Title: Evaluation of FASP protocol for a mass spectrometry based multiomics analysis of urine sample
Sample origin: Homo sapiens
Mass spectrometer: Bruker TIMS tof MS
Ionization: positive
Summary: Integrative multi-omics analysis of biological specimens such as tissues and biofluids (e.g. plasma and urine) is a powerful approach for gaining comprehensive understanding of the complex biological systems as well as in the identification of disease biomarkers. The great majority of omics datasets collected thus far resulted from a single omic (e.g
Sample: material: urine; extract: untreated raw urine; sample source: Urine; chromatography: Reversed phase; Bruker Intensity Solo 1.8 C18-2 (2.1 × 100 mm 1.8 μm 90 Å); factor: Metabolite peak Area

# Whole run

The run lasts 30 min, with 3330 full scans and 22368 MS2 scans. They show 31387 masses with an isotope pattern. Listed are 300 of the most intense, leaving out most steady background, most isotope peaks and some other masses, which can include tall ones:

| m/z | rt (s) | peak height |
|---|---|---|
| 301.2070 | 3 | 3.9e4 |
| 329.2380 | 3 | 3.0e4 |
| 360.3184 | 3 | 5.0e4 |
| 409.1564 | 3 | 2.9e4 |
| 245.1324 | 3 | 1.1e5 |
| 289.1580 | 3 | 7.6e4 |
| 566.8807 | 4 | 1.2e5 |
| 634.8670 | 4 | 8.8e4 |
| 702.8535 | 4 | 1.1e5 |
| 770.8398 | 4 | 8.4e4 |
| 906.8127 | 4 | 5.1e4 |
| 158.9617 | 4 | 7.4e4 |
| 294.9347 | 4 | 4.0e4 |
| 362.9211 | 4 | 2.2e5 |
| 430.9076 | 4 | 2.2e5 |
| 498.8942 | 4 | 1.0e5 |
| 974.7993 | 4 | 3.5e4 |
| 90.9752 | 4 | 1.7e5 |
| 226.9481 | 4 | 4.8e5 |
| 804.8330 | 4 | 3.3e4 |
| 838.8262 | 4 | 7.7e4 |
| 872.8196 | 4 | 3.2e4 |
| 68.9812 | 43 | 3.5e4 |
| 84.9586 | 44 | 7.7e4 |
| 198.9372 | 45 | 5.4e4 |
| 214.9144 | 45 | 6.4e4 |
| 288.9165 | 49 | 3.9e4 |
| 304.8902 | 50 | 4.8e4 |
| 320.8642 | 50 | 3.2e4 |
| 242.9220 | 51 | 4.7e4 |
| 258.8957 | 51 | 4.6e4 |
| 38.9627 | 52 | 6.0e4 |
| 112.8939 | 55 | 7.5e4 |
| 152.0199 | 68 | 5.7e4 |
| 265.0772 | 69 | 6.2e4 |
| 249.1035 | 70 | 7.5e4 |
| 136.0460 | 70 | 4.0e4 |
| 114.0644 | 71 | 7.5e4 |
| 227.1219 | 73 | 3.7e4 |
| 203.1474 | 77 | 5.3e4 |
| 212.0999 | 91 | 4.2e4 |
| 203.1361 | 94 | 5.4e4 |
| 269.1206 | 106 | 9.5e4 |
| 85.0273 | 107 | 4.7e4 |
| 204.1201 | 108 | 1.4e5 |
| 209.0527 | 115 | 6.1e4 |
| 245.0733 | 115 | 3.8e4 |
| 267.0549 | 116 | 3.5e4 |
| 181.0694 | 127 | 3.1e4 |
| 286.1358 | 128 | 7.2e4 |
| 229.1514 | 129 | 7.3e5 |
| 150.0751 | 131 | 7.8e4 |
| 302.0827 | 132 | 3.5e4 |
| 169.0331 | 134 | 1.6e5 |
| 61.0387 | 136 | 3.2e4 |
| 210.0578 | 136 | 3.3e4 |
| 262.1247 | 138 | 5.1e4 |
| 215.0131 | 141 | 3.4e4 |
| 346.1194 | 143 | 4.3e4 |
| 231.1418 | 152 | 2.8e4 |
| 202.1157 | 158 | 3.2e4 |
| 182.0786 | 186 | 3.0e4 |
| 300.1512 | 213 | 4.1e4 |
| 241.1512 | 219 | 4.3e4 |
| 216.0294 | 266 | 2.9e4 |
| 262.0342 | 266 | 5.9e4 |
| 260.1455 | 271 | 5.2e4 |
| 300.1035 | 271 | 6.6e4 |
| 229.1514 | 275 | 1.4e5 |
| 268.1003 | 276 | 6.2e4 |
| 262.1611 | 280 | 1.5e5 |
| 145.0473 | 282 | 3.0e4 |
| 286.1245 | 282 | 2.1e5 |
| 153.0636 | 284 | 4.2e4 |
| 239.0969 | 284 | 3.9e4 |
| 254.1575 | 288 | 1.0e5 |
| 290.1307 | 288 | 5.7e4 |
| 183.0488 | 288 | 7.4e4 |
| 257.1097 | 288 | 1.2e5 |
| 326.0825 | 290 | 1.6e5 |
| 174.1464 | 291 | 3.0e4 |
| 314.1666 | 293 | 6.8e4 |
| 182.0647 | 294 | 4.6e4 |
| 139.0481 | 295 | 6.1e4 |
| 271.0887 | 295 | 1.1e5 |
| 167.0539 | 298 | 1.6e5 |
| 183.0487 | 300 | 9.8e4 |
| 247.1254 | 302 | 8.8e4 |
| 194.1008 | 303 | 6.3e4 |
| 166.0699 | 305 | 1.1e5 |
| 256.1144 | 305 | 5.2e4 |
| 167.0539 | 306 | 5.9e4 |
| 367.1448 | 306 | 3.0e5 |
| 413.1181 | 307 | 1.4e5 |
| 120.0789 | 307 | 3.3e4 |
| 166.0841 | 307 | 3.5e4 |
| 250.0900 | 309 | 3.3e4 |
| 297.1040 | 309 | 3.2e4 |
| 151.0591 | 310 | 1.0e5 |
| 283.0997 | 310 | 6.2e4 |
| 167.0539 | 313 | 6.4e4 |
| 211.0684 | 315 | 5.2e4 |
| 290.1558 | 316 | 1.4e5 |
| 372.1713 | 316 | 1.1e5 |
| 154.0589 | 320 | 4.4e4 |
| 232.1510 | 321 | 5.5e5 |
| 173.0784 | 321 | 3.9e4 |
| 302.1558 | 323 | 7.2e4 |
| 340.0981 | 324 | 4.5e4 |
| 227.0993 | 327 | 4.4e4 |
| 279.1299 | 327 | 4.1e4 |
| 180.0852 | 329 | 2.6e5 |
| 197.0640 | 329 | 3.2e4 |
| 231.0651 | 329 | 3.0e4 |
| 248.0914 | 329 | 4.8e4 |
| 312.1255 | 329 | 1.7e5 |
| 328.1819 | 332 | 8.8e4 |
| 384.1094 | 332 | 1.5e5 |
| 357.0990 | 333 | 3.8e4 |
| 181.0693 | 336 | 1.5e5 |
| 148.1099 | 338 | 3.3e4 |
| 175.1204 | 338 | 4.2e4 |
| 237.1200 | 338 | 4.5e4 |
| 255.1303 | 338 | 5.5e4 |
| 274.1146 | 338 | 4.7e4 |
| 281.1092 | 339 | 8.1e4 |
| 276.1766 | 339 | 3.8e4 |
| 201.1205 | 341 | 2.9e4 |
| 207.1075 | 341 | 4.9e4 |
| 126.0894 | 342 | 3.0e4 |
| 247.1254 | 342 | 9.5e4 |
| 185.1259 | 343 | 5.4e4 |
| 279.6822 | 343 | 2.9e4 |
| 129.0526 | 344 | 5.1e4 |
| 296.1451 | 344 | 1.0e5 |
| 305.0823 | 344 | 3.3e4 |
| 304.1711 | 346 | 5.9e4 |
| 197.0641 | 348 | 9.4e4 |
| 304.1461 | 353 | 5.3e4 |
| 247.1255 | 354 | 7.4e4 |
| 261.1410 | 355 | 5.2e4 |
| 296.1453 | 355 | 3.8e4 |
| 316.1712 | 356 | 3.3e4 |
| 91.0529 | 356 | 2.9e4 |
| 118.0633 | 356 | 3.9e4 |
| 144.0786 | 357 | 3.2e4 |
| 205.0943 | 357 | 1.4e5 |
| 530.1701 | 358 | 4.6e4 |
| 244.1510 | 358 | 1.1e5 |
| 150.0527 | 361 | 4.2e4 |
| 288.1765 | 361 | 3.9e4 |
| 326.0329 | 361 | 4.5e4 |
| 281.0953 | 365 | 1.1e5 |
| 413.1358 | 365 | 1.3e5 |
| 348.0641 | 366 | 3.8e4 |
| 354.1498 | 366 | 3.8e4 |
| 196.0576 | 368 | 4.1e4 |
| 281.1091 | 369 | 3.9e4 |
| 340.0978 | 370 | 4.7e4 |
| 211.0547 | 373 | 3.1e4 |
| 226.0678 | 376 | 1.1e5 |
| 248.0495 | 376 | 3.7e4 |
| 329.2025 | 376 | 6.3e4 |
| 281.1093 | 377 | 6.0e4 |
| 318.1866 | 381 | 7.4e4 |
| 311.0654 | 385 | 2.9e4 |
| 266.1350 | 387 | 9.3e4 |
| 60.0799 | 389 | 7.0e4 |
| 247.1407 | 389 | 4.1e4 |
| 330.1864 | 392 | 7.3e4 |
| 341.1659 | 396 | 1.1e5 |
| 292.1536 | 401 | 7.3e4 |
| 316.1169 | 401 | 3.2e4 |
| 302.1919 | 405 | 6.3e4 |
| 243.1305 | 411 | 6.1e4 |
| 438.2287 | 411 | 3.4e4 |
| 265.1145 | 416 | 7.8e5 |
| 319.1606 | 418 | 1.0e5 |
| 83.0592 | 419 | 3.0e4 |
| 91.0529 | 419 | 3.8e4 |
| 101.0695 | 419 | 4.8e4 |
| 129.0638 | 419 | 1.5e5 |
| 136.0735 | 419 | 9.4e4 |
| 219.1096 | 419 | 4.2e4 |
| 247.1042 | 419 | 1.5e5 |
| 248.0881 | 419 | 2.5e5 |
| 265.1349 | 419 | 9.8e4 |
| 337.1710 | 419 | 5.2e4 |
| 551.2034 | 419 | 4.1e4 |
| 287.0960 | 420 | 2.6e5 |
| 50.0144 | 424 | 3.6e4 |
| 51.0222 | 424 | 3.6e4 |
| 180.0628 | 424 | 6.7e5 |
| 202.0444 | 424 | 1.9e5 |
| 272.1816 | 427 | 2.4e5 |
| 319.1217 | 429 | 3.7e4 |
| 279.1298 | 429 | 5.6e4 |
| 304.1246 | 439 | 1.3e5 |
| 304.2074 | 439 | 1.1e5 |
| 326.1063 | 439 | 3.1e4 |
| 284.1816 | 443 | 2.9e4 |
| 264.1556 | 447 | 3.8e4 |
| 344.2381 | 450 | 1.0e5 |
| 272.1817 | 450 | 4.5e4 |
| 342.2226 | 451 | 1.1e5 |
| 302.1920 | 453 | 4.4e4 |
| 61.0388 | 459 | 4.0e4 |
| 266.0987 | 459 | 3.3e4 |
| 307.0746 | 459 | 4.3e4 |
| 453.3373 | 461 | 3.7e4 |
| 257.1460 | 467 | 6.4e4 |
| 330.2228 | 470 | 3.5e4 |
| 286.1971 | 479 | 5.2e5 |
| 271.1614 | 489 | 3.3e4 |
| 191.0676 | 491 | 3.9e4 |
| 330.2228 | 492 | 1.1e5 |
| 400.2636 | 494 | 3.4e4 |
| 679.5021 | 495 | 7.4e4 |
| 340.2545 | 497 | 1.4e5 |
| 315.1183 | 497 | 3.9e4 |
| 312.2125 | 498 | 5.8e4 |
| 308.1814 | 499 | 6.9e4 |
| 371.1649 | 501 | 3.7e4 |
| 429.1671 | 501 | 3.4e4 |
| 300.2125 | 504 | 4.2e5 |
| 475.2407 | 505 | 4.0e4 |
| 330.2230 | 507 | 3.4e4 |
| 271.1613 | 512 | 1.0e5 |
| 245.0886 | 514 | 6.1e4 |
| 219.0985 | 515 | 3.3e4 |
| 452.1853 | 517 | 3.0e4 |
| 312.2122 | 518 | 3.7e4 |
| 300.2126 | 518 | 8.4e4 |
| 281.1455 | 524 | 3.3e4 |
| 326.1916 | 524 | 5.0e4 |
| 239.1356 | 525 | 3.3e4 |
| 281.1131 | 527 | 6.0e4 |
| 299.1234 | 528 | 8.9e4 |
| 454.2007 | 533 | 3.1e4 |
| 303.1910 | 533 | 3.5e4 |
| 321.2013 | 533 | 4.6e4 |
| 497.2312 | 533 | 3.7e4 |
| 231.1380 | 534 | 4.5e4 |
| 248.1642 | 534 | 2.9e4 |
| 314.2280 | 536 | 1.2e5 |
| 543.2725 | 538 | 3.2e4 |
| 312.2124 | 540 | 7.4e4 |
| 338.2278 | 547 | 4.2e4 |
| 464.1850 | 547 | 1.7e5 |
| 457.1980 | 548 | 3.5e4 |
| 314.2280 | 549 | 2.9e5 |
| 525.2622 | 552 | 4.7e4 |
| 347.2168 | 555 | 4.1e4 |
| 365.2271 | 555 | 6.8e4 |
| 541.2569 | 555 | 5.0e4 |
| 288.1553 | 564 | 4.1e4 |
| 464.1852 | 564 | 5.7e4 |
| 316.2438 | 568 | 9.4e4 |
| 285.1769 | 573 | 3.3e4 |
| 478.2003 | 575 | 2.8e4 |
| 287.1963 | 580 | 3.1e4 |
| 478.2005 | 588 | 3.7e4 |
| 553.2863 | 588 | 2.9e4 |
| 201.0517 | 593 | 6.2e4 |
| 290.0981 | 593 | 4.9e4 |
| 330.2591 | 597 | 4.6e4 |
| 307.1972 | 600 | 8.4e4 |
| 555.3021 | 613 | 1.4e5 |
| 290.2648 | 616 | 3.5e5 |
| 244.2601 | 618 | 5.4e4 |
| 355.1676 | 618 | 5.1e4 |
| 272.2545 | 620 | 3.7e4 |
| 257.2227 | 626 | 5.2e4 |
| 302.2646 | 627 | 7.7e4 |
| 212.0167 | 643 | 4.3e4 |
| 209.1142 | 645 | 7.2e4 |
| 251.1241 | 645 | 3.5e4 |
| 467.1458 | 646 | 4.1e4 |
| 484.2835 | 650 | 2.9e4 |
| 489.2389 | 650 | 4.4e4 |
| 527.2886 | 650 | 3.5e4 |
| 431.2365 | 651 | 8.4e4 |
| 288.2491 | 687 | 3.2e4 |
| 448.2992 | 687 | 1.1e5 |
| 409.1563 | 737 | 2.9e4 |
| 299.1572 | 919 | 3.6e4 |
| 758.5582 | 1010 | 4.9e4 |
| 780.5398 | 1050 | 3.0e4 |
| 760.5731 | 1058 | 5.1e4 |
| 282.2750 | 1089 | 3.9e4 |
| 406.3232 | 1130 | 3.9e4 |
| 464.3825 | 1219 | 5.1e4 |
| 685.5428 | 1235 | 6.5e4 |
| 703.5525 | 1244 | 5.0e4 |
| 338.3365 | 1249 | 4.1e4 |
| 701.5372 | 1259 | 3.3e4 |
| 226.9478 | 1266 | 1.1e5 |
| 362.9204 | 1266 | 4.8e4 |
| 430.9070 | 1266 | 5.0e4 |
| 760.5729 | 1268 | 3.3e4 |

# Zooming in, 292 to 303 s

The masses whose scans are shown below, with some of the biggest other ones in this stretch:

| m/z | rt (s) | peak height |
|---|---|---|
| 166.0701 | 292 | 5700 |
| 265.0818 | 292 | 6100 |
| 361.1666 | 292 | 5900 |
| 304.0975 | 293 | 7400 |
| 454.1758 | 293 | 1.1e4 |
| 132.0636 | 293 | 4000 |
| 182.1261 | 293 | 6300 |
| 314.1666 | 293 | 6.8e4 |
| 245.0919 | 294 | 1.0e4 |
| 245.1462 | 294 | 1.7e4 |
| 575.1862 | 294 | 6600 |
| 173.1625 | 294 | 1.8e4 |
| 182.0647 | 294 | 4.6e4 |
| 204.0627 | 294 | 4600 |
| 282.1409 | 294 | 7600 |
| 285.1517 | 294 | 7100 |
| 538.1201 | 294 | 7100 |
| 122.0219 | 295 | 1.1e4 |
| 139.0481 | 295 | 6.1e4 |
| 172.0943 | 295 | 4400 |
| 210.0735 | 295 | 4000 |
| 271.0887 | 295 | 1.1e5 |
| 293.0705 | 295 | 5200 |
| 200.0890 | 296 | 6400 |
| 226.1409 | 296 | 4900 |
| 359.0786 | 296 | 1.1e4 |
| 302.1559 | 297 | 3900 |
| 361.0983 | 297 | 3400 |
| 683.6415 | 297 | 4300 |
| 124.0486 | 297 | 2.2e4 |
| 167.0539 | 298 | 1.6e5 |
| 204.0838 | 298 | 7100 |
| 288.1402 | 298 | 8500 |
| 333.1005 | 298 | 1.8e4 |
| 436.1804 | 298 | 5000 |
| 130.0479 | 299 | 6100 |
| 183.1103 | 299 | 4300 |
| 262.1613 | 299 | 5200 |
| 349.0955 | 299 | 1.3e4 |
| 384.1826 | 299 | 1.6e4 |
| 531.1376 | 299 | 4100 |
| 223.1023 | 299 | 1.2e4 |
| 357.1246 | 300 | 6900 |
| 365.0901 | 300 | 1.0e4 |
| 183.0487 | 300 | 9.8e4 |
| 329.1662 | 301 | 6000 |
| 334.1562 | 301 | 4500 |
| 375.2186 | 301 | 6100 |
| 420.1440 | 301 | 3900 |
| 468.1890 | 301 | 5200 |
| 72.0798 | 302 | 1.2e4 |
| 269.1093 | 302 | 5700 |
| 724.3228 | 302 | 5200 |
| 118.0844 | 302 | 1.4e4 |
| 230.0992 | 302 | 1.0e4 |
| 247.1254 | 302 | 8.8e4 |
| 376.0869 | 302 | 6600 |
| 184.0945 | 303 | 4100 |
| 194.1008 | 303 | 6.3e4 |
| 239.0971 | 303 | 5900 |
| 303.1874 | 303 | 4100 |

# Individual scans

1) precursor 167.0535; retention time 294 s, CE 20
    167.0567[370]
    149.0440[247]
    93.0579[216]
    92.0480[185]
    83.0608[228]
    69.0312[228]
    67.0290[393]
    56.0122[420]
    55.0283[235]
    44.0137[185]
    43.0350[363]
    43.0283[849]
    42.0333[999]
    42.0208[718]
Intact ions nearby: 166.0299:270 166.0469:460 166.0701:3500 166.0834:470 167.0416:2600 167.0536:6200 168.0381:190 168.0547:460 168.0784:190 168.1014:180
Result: The ion is C6H7N4O2+. A better scan would help confirm this. Estimated probability 0.95.
Fragment ions:
  m/z 42.0333 C2H4N+
  m/z 44.0137 CH2NO+
  m/z 55.0283 C2H3N2+
  m/z 56.0122 C2H2NO+
  m/z 67.0290 C3H3N2+
  m/z 83.0608 C4H7N2+
  m/z 149.0440 C6H5N4O+
  m/z 167.0567 C6H7N4O2+ precursor
Possible structures for C6H6N4O2 [M+H]+ (probability):
  7-methylxanthine, Cn1cnc2nc(O)nc(O)c21 (0.19)
  1-methyl-7,9-dihydropurine-6,8-dione, Cn1cnc2[nH]c(=O)[nH]c2c1=O (0.04)
  something else (0.77)

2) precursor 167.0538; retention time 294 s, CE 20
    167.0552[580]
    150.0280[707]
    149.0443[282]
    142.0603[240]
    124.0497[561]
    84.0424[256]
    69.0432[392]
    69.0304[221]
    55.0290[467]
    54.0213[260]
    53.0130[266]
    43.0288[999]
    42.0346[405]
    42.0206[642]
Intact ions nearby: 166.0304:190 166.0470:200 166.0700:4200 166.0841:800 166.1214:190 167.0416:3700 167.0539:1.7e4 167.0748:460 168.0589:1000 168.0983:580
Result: Tentative composition C6H7N4O2+. Estimated probability 0.69.
Fragment ions:
  m/z 42.0346 C2H4N+
  m/z 53.0130 C2HN2+
  m/z 55.0290 C2H3N2+
  m/z 69.0432 C3H5N2+
  m/z 124.0497 C5H6N3O+
  m/z 149.0443 C6H5N4O+
  m/z 150.0280 C6H4N3O2+
  m/z 167.0552 C6H7N4O2+ precursor
Possible structures for C6H6N4O2 [M+H]+ (probability):
  7-methylxanthine, Cn1cnc2nc(O)nc(O)c21 (0.34)
  something else (0.66)

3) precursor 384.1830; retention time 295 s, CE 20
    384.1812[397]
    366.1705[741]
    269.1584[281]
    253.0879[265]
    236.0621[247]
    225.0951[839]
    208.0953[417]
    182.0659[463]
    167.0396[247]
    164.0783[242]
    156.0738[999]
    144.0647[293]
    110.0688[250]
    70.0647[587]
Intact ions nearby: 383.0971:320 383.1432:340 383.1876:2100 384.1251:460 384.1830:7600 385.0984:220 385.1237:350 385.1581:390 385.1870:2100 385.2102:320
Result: Tentative composition C16H26N5O6+. A better scan would help confirm this. Estimated probability 0.77.
Fragment ions:
  m/z 70.0647 C4H8N+
  m/z 144.0647 C6H10NO3+
  m/z 208.0953 C11H14NO3+
  m/z 225.0951 C9H13N4O3+
  m/z 236.0621 C5H10N5O6+
  m/z 269.1584 C12H21N4O3+
  m/z 384.1812 C16H26N5O6+ precursor

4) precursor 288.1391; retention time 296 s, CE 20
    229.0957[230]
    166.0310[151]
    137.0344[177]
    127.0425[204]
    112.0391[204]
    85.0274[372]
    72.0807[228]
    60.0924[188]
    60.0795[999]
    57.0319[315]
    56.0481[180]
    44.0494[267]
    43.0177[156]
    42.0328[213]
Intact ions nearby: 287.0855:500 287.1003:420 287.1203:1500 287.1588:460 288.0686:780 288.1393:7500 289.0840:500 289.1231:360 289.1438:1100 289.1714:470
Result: Tentative composition C13H22NO6+. A better scan would help confirm this. Estimated probability 0.81.
Fragment ions:
  m/z 42.0328 C2H4N+
  m/z 43.0177 C2H3O+
  m/z 44.0494 C2H6N+
  m/z 56.0481 C3H6N+
  m/z 57.0319 C3H5O+
  m/z 60.0795 C3H10N+
  m/z 72.0807 C4H10N+
  m/z 85.0274 C4H5O2+
  m/z 112.0391 C5H6NO2+

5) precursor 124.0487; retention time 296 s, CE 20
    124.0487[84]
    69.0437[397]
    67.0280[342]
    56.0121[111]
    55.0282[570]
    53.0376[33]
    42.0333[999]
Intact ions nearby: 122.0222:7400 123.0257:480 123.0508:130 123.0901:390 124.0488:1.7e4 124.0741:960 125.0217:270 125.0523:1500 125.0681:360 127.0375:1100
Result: Elutes with scan 2, whose fragments include this mass, so it may be a piece broken off in the ion source. Going by this scan only: C5H6N3O+; most likely C5H5N3O as [M+H]+. No structure assigned. Estimated probability 0.99.
Fragment ions:
  m/z 42.0333 C2H4N+
  m/z 55.0282 C2H3N2+
  m/z 56.0121 C2H2NO+
  m/z 67.0280 C3H3N2+
  m/z 69.0437 C3H5N2+
  m/z 124.0487 C5H6N3O+ precursor

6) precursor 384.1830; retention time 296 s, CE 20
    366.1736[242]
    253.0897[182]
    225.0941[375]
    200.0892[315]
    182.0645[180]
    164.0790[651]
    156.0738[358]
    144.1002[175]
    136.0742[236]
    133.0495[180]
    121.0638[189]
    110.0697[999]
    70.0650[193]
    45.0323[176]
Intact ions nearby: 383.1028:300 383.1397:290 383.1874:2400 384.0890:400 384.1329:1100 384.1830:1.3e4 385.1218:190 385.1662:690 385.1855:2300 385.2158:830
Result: Tentative composition C16H26N5O6+. A better scan would help confirm this. Estimated probability 0.73.
Fragment ions:
  m/z 45.0323 C2H5O+
  m/z 70.0650 C4H8N+
  m/z 110.0697 C5H8N3+
  m/z 121.0638 C8H9O+
  m/z 136.0742 C8H10NO+
  m/z 144.1002 C7H14NO2+
  m/z 253.0897 C10H13N4O4+
  m/z 366.1736 C16H24N5O5+

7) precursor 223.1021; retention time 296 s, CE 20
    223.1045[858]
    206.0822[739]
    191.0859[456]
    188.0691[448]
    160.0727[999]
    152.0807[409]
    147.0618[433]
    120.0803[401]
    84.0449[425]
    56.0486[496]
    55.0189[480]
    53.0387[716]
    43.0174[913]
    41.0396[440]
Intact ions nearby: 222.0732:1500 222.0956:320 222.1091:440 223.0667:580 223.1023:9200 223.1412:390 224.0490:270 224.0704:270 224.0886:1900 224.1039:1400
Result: By mass alone: 56.0486 C3H6N+, 41.0396 C3H5+.

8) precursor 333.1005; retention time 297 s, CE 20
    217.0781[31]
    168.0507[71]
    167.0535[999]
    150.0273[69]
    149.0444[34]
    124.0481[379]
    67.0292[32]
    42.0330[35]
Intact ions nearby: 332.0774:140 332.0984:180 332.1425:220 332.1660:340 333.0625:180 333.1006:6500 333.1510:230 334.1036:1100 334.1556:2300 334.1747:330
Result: The ion is C12H13N8O4+. Estimated probability 0.98.
Fragment ions:
  m/z 168.0507 C5H6N5O2+

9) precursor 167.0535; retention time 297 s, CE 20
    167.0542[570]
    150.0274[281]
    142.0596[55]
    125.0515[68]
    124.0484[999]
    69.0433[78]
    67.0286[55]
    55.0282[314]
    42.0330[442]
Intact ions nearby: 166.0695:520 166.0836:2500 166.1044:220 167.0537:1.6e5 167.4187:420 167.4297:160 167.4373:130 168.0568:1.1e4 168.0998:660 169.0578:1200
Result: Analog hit: 7-MeG | Cn1cnc2[nH]c(=N)nc(O)c21 | [M+H]+ | delta +0.9840 | +O -HN. Formula C6H6N4O2, [M+H]+. The formula is firmer than the structure.
Fragment ions:
  m/z 42.0330 C2H4N+
  m/z 67.0286 C3H3N2+
  m/z 69.0433 C3H5N2+
  m/z 124.0484 C5H6N3O+
  m/z 150.0274 C6H4N3O2+
  m/z 167.0542 C6H7N4O2+ precursor

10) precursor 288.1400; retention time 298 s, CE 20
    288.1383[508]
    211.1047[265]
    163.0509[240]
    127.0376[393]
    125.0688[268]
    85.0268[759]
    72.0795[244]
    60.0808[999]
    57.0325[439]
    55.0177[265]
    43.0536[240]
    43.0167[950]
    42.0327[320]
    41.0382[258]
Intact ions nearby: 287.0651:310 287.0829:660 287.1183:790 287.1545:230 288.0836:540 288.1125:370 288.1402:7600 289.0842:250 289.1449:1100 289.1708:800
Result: By mass alone: 72.0795 C4H10N+, 60.0808 C3H10N+, 57.0325 C3H5O+, 55.0177 C3H3O+, 43.0536 C3H7+, 43.0167 C2H3O+, 42.0327 C2H4N+, 41.0382 C3H5+.

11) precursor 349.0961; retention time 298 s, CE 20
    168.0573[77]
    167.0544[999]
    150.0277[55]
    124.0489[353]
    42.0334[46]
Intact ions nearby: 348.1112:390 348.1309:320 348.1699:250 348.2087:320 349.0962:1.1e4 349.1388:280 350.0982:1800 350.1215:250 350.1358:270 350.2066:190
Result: Likely siloxane background ion. Estimated probability 0.95.

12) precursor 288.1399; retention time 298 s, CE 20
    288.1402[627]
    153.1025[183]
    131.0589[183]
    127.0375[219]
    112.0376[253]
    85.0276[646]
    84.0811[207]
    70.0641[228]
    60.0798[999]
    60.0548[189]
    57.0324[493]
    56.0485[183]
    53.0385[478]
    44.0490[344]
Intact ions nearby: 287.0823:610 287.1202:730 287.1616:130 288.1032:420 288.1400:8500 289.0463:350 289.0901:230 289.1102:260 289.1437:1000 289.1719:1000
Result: Tentative composition C13H22NO6+. A better scan would help confirm this. Estimated probability 0.88.
Fragment ions:
  m/z 44.0490 C2H6N+
  m/z 53.0385 C4H5+
  m/z 56.0485 C3H6N+
  m/z 57.0324 C3H5O+
  m/z 60.0798 C3H10N+
  m/z 70.0641 C4H8N+
  m/z 84.0811 C5H10N+
  m/z 85.0276 C4H5O2+
  m/z 112.0376 C5H6NO2+
  m/z 127.0375 C6H7O3+
  m/z 288.1402 C13H22NO6+ precursor

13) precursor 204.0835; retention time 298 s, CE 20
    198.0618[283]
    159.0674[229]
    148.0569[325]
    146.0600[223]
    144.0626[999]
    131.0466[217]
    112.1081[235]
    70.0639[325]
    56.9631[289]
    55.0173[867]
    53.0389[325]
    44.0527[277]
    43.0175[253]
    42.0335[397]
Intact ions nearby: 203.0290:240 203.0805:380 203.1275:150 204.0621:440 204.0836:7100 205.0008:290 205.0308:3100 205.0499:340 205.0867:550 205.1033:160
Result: Tentative composition C8H14NO5+. A better scan would help confirm this. Much of the strong signal is not assigned to this ion.

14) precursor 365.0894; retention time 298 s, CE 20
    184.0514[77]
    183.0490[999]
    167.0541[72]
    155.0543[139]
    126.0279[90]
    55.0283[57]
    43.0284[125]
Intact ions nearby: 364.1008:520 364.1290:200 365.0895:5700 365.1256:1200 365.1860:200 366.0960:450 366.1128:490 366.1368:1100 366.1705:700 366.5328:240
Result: The ion is C12H13N8O6+. Estimated probability 0.91.
Fragment ions:
  m/z 55.0283 C2H3N2+

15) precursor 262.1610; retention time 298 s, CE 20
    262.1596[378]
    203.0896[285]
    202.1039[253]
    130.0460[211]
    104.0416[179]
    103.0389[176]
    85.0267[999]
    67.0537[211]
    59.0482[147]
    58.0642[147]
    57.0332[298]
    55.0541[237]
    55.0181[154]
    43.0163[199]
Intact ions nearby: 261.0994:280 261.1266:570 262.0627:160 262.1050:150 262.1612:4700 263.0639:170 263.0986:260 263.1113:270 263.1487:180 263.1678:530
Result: Candidate ion formulas, none certain: C12H24NO5+, score 0.25. Mass differences fit C3H9N to 203.0896. By mass alone: 59.0482 C3H7O+, 58.0642 C3H8N+, 57.0332 C3H5O+, 55.0541 C4H7+, 55.0181 C3H3O+, 43.0163 C2H3O+.

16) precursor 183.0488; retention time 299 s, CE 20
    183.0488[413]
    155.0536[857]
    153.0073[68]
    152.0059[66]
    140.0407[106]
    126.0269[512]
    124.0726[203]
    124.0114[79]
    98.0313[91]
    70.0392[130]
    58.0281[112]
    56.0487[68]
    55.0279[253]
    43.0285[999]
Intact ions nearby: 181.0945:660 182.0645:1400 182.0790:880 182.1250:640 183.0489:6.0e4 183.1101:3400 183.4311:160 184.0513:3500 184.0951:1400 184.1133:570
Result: Likely 1-methyluric acid, Cn1c(=O)[nH]c2[nH]c(=O)[nH]c2c1=O (C6H6N4O3, [M+H]+).

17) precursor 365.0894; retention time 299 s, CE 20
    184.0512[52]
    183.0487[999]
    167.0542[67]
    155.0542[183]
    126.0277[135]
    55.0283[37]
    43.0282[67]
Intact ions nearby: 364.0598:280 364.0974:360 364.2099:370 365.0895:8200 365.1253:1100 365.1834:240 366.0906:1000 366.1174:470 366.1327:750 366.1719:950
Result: Elutes with scan 16, and the two masses fit one molecule, C6H6N4O3, as [M+H]+ there and [2M+H]+ here. So this ion is probably C12H13N8O6+.

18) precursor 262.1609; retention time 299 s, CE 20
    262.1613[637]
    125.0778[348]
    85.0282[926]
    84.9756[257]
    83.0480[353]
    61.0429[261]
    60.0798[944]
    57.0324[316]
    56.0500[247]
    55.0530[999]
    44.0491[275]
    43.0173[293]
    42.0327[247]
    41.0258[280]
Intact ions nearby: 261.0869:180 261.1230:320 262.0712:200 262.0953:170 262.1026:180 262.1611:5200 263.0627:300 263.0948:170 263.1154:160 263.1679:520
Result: Candidate ion formulas, none certain: C12H24NO5+, score 0.16. By mass alone: 60.0798 C3H10N+, 57.0324 C3H5O+, 56.0500 C3H6N+, 55.0530 C4H7+, 44.0491 C2H6N+, 43.0173 C2H3O+, 42.0327 C2H4N+.

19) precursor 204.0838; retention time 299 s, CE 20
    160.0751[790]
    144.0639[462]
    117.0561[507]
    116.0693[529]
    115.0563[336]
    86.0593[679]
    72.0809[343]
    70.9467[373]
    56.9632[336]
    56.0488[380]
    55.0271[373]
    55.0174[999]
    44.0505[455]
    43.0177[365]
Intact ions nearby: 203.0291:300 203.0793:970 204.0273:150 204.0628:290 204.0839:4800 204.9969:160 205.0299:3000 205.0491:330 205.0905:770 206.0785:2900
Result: Tentative composition C8H14NO5+. A better scan would help confirm this. Estimated probability 0.84.
Fragment ions:
  m/z 43.0177 C2H3O+
  m/z 44.0505 C2H6N+
  m/z 55.0174 C3H3O+
  m/z 56.0488 C3H6N+
  m/z 72.0809 C4H10N+
  m/z 86.0593 C4H8NO+
  m/z 116.0693 C5H10NO2+
  m/z 144.0639 C6H10NO3+

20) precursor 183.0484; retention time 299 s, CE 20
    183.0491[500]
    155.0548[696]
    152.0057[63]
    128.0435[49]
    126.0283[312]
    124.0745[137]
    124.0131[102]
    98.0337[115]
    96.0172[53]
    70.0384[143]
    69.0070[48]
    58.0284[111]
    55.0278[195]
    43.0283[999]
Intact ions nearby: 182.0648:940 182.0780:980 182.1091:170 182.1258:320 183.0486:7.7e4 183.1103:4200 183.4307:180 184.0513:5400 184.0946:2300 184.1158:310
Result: The ion is C6H7N4O3+. Estimated probability 1.00.
Fragment ions:
  m/z 55.0278 C2H3N2+
  m/z 58.0284 C2H4NO+
  m/z 69.0070 C2HN2O+
  m/z 96.0172 C3H2N3O+
  m/z 98.0337 C3H4N3O+
  m/z 124.0131 C4H2N3O2+
  m/z 126.0283 C4H4N3O2+
  m/z 128.0435 C4H6N3O2+
  m/z 155.0548 C5H7N4O2+
  m/z 183.0491 C6H7N4O3+ precursor

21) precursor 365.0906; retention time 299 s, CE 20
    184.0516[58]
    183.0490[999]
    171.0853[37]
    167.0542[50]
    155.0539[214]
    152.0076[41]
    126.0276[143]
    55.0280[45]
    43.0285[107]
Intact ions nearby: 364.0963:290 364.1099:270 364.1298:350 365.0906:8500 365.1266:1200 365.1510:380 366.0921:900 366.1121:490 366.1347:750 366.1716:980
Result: Elutes with scan 16, and together they fit one molecule, C6H6N4O3, as [M+H]+ there and [2M+H]+ here. That would make the ion C12H13N8O6+.
Fragment ions:
  m/z 55.0280 C2H3N2+

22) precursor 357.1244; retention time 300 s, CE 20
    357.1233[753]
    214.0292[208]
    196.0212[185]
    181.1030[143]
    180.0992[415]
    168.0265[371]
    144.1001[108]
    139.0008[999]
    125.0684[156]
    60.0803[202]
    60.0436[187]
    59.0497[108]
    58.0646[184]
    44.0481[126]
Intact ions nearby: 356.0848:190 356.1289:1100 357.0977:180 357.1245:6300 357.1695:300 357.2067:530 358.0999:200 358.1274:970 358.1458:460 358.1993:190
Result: By mass alone: 60.0803 C3H10N+, 60.0436 C2H6NO+, 59.0497 C3H7O+, 58.0646 C3H8N+, 44.0481 C2H6N+.

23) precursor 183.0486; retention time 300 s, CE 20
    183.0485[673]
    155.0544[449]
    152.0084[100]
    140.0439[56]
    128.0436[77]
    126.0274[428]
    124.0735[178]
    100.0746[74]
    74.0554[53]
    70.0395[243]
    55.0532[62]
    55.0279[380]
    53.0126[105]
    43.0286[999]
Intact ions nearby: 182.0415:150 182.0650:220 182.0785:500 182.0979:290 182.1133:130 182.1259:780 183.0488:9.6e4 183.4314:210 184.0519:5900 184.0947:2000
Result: The ion is C6H7N4O3+. Estimated probability 1.00.
Fragment ions:
  m/z 53.0126 C2HN2+
  m/z 55.0279 C2H3N2+
  m/z 55.0532 C4H7+
  m/z 126.0274 C4H4N3O2+
  m/z 128.0436 C4H6N3O2+
  m/z 140.0439 C5H6N3O2+
  m/z 155.0544 C5H7N4O2+
  m/z 183.0485 C6H7N4O3+ precursor

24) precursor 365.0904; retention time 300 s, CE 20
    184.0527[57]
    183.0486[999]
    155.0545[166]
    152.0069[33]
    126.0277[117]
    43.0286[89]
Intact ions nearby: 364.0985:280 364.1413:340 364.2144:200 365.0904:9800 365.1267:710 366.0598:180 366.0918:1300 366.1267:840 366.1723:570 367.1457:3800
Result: Appears at about the same time as scan 16, and together they fit one molecule, C6H6N4O3, as [M+H]+ there and [2M+H]+ here. The ion is then C12H13N8O6+.

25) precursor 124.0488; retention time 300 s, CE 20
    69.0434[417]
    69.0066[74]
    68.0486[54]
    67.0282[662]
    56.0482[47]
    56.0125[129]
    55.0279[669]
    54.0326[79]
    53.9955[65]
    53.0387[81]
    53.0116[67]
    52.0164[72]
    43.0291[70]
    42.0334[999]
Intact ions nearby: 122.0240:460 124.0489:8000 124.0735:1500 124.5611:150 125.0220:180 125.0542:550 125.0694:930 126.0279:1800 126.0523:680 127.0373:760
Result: Elutes with scan 9, which has this ion among its fragments, so it may be a piece broken off in the ion source. Going by this scan only: C5H6N3O+; most likely C5H5N3O as [M+H]+. No structure assigned. Estimated probability 0.97.
Fragment ions:
  m/z 42.0334 C2H4N+
  m/z 52.0164 C3H2N+
  m/z 53.0116 C2HN2+
  m/z 53.0387 C4H5+
  m/z 53.9955 C2NO+
  m/z 54.0326 C3H4N+
  m/z 55.0279 C2H3N2+
  m/z 56.0125 C2H2NO+
  m/z 56.0482 C3H6N+
  m/z 67.0282 C3H3N2+
  m/z 68.0486 C4H6N+
  m/z 69.0066 C2HN2O+
  m/z 69.0434 C3H5N2+

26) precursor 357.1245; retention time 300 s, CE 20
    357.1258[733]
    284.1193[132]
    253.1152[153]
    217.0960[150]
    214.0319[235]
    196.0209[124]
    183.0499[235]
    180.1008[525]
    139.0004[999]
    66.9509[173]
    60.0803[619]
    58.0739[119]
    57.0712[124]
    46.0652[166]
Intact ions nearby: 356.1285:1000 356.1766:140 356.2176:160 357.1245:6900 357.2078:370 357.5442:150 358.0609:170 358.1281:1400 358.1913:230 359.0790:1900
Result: Candidate ion formulas, none certain: C15H21N2O8+, score 0.17. By mass alone: 60.0803 C3H10N+, 57.0712 C4H9+, 46.0652 C2H8N+.

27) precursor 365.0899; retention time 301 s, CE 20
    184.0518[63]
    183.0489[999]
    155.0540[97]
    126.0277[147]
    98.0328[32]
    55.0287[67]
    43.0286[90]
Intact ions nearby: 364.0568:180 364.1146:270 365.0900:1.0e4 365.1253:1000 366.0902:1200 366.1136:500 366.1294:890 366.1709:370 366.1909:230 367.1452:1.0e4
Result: Comes out with scan 16, and the two masses fit one molecule, C6H6N4O3, as [M+H]+ there and [2M+H]+ here. So this ion is probably C12H13N8O6+.
Fragment ions:
  m/z 55.0287 C2H3N2+

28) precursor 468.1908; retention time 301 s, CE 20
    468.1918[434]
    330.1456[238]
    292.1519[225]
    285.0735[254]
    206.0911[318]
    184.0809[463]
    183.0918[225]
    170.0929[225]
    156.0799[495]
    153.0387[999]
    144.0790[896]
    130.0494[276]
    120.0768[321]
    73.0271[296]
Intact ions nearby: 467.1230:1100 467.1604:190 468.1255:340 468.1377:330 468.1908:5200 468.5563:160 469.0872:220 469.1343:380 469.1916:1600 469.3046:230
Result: By mass alone: 73.0271 C3H5O2+.

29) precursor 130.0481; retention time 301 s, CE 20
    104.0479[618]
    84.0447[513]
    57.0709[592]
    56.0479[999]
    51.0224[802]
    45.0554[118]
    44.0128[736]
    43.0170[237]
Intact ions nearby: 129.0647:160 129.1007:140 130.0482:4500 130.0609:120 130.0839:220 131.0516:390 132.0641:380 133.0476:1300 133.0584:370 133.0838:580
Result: Tentative composition C5H8NO3+. Estimated probability 0.85.
Fragment ions:
  m/z 43.0170 C2H3O+
  m/z 44.0128 CH2NO+
  m/z 51.0224 C4H3+
  m/z 56.0479 C3H6N+
  m/z 84.0447 C4H6NO+

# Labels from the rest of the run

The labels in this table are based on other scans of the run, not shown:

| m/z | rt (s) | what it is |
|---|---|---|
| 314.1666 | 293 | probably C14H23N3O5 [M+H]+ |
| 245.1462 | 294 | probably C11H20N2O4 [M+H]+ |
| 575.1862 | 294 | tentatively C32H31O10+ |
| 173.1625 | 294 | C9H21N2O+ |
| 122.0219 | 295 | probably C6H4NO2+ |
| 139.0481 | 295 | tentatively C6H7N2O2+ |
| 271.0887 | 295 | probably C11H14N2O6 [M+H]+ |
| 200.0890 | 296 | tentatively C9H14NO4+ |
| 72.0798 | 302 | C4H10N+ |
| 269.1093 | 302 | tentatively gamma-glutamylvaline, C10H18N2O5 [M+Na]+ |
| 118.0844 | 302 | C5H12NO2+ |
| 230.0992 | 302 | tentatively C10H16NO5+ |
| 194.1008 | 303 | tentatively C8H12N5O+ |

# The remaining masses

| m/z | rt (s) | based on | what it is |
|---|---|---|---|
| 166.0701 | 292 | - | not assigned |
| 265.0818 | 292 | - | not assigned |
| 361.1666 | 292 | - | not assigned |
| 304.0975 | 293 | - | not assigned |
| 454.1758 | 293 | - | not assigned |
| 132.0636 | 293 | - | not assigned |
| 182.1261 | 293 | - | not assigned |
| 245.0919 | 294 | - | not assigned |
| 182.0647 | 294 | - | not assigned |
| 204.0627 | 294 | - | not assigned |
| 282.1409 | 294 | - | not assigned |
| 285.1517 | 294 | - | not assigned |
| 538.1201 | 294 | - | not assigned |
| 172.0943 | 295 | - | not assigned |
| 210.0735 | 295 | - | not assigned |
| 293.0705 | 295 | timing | probably [M+Na]+ of the molecule that gives 271.0887 (C11H14N2O6) |
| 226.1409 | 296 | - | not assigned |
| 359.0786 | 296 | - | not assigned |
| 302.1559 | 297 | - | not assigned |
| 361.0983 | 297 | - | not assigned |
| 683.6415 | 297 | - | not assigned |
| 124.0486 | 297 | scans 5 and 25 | probably C5H5N3O [M+H]+ |
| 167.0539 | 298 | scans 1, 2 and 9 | probably C6H6N4O2 [M+H]+ |
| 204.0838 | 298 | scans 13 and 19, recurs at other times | tentatively C8H14NO5+ (the spectrum may be mixed) (perhaps background, or a peak's tail) |
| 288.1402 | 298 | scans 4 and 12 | tentatively C13H22NO6+ |
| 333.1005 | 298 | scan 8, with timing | probably [2M+H]+ of the molecule that gives 167.0539 (C6H6N4O2) |
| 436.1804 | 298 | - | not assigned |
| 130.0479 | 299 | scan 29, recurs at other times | tentatively C5H8NO3+ (perhaps background, or a peak's tail) |
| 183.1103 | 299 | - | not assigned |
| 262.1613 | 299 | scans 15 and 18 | not assigned |
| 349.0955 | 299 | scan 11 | probably a siloxane background ion |
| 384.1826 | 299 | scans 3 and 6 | tentatively C16H26N5O6+ |
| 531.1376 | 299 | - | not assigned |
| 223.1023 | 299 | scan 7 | not assigned |
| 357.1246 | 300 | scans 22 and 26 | not assigned |
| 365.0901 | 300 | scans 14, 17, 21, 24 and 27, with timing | probably [2M+H]+ of the molecule that gives 183.0487 (likely 1-methyluric acid) |
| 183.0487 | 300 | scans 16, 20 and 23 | likely 1-methyluric acid, C6H6N4O3 [M+H]+ |
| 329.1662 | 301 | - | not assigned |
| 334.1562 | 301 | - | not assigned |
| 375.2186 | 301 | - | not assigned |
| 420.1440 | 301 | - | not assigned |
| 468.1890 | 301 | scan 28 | not assigned |
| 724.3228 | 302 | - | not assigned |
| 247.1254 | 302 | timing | probably [M+H]+ of the molecule that gives 269.1093 (tentatively gamma-glutamylvaline) |
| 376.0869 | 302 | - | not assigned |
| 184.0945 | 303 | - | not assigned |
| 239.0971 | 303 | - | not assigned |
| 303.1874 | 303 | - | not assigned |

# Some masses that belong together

- At 295 s, 2 masses probably come from one molecule, C11H14N2O6: 271.0887 [M+H]+ and 293.0705 [M+Na]+.
- At 298 s, 2 masses probably come from one molecule, C6H6N4O2: 167.0539 [M+H]+ and 333.1005 [2M+H]+.
- At 300 s, 2 masses probably come from one molecule, likely 1-methyluric acid (C6H6N4O3): 183.0487 [M+H]+ and 365.0901 [2M+H]+.
- At 302 s, 2 masses probably come from one molecule, tentatively gamma-glutamylvaline (C10H18N2O5): 269.1093 [M+Na]+ and 247.1254 [M+H]+.